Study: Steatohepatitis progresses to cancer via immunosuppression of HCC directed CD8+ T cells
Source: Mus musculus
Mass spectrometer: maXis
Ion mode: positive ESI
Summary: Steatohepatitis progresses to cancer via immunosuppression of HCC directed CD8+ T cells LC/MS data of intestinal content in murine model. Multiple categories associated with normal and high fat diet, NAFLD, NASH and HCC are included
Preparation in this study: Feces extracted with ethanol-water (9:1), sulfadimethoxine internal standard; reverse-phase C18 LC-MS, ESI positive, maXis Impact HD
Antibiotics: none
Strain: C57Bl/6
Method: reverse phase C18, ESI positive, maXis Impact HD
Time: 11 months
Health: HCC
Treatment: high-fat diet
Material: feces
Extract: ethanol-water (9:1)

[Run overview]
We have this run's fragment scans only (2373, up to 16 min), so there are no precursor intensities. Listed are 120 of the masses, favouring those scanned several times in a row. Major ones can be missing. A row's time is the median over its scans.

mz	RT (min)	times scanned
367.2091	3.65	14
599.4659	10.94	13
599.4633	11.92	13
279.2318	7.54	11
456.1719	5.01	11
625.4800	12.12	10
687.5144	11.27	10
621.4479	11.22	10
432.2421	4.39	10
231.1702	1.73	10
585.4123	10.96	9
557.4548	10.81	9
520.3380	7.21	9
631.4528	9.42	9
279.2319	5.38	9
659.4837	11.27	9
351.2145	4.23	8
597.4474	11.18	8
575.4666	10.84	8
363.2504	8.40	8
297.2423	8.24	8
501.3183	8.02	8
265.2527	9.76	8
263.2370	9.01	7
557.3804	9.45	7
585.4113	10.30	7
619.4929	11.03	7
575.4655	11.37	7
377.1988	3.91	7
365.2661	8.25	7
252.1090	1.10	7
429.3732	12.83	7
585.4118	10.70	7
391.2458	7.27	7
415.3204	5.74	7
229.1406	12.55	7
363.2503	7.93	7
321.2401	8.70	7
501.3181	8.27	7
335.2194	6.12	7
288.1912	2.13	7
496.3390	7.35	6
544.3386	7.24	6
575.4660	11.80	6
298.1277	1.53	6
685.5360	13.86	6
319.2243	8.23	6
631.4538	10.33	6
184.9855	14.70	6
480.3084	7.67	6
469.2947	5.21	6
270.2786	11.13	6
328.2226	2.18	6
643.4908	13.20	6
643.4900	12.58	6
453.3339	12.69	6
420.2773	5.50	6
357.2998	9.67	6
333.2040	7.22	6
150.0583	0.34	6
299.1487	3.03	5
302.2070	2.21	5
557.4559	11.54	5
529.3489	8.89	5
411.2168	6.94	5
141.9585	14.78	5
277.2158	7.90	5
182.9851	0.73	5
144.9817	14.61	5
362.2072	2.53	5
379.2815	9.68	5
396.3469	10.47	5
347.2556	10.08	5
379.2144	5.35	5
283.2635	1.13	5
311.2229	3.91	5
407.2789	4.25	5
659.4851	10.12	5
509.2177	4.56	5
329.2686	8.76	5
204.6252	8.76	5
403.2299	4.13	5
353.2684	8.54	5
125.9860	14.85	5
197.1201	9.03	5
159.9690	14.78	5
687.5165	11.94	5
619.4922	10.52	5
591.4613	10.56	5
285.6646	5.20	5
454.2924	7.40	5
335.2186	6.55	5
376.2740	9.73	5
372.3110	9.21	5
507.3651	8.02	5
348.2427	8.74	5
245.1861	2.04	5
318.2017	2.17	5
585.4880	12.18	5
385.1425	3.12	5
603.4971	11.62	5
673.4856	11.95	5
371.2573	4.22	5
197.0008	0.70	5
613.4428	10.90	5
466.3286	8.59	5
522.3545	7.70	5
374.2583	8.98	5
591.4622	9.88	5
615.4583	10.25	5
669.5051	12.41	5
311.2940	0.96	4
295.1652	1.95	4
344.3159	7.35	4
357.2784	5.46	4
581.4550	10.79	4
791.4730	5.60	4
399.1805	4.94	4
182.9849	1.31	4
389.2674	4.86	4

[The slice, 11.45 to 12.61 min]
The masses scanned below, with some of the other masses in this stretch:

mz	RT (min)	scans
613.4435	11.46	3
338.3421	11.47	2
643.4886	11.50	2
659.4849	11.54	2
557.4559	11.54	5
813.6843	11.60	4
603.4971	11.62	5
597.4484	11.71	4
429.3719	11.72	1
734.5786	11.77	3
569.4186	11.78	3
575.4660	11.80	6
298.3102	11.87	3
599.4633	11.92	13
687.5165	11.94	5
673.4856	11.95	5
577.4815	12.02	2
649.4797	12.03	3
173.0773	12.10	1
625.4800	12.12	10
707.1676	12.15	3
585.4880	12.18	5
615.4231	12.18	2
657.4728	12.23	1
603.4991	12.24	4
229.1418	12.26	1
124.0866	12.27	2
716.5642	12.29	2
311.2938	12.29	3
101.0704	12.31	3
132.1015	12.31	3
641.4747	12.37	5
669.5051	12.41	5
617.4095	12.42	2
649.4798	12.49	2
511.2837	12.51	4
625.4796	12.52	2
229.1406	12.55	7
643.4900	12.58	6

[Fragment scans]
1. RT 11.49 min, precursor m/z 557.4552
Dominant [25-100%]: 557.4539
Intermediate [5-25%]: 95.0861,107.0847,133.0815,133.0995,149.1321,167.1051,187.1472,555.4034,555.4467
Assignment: Best ion formula, uncertain: C36H61O4+. This scan alone may not settle the call.

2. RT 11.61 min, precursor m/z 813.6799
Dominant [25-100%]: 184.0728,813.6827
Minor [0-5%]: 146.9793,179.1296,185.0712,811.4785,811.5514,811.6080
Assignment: C47H94N2O6P+; most likely C47H93N2O6P as [M+H]+. No structure assigned. Class: Sphingolipids.
Peaks:
184.0728 = C5H15NO4P+
813.6827 = C47H94N2O6P+ precursor

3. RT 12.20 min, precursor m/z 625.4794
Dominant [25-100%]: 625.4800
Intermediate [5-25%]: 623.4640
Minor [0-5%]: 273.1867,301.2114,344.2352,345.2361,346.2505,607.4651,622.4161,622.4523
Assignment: Ion formula C38H66NaO5+; adduct and structure open. Another ion of the same compound would help confirm this.

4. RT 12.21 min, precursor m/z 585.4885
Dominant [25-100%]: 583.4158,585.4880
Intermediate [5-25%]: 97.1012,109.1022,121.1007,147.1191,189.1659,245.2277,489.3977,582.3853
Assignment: Best ion formula, uncertain: C38H65O4+. This scan alone may not settle the call.

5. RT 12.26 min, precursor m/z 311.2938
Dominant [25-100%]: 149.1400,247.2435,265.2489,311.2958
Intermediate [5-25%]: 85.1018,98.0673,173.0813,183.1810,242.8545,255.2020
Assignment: Ion formula C20H39O2+; adduct and structure open. This scan alone may not settle the call. Much of the strong signal is not assigned to this ion.

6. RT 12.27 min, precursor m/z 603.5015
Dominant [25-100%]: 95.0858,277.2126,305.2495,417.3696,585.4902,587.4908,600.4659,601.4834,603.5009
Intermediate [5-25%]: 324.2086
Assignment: Mass differences fit H2O to 585.4902. By mass alone: 95.0858 C7H11+. No formula scored well. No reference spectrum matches.

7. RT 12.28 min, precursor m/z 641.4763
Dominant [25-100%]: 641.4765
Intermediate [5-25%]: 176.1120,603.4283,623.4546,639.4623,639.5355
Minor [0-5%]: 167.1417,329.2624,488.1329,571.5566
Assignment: Best ion formula, uncertain: C40H65O6+. This scan alone may not settle the call.

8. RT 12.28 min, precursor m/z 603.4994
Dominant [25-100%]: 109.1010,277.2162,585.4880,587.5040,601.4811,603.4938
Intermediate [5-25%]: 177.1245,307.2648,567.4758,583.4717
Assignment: Mass differences fit H2O to 585.4880. Formula candidates: C38H67O5+, score 0.80. Top candidate: [M+H]+ of C38H66O5. Under C38H67O5+: peaks explained: 585.4880 C38H65O4+, 567.4758 C38H63O3+, 277.2162 C18H29O2+, 109.1010 C8H13+. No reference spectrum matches.

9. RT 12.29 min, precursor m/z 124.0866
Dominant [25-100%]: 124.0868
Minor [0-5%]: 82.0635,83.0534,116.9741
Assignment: Ion formula C6H10N3+; adduct and structure open. This scan alone may not settle the call.

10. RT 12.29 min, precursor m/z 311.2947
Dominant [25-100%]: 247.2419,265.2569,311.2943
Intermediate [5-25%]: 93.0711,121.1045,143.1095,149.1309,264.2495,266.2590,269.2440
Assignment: Tentatively the lipid FA 18:1 ethyl ester (C20H38O2, [M+H]+).

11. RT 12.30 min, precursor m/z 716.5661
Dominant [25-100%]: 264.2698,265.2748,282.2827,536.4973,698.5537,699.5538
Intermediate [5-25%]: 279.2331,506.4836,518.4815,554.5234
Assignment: Ion formula C40H78NO9+; adduct and structure open.

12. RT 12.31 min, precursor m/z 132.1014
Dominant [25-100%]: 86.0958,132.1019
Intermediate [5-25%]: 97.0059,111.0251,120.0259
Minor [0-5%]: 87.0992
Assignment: [M+H]+ of C6H13NO2; a weak lead is Leucine, CC(C)CC(N)C(=O)O or something close to it.
Peaks:
86.0958 = C5H12N+ (CH2O2 lost)
132.1019 = C6H14NO2+ precursor

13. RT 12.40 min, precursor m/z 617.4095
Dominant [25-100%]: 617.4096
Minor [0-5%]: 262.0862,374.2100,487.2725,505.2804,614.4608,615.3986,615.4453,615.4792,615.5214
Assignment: Best ion formula, uncertain: C42H53N2O2+.

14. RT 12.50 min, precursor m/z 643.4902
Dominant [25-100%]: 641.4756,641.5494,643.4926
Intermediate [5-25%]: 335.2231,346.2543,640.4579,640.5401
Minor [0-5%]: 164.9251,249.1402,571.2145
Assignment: Best ion formula, uncertain: C38H68NaO6+.

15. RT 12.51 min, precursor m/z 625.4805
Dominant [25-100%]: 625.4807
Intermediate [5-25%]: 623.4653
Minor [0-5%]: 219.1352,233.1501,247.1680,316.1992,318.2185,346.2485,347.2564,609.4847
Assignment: Ion formula C38H66NaO5+; adduct and structure open. Another ion of the same compound would help confirm this.

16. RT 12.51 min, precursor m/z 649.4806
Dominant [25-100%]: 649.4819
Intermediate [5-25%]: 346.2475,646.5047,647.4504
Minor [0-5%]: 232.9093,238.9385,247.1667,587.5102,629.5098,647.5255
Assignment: Best ion formula, uncertain: C40H66NaO5+. Another ion of the same compound would help confirm this.

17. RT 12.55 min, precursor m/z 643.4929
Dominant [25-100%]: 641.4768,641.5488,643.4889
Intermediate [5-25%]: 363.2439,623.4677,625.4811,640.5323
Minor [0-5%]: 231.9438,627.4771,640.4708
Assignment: Best ion formula, uncertain: C40H67O6+.

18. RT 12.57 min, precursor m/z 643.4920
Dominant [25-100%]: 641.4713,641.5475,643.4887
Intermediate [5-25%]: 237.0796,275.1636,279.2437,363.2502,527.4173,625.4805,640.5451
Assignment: Best ion formula, uncertain: C38H68NaO6+. This scan alone may not settle the call.

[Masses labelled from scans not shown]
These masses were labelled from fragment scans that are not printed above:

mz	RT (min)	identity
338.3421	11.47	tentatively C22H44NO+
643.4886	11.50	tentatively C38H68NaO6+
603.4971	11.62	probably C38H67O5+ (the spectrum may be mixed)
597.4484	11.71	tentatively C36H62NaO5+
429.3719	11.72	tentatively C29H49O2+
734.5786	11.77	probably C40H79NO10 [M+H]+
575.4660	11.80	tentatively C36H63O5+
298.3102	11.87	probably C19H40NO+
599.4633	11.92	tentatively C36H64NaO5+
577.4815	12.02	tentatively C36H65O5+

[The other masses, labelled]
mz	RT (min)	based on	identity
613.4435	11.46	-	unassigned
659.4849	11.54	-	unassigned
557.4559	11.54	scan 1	tentatively C36H61O4+
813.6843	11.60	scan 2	probably C47H93N2O6P [M+H]+
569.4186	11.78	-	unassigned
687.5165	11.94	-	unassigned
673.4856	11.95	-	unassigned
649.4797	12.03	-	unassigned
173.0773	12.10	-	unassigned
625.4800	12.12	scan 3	probably C38H66NaO5+
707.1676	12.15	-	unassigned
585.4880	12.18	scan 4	tentatively C38H65O4+
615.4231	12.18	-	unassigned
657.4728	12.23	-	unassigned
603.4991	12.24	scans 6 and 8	unassigned
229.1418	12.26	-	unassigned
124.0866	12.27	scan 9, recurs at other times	probably C6H10N3+ (perhaps background, or a peak's tail)
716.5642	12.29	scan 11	probably C40H78NO9+
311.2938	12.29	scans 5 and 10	tentatively FA 18:1 ethyl ester, C20H38O2 [M+H]+
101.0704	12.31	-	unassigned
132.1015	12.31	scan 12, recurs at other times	tentatively Leucine or an isomer, C6H13NO2 [M+H]+ (perhaps background, or a peak's tail)
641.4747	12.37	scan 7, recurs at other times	tentatively C40H65O6+ (perhaps background, or a peak's tail)
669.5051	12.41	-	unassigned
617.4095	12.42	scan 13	tentatively C42H53N2O2+
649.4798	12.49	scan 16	tentatively C40H66NaO5+
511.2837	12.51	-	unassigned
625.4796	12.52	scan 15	probably C38H66NaO5+
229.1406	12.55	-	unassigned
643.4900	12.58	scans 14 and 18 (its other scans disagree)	tentatively C38H68NaO6+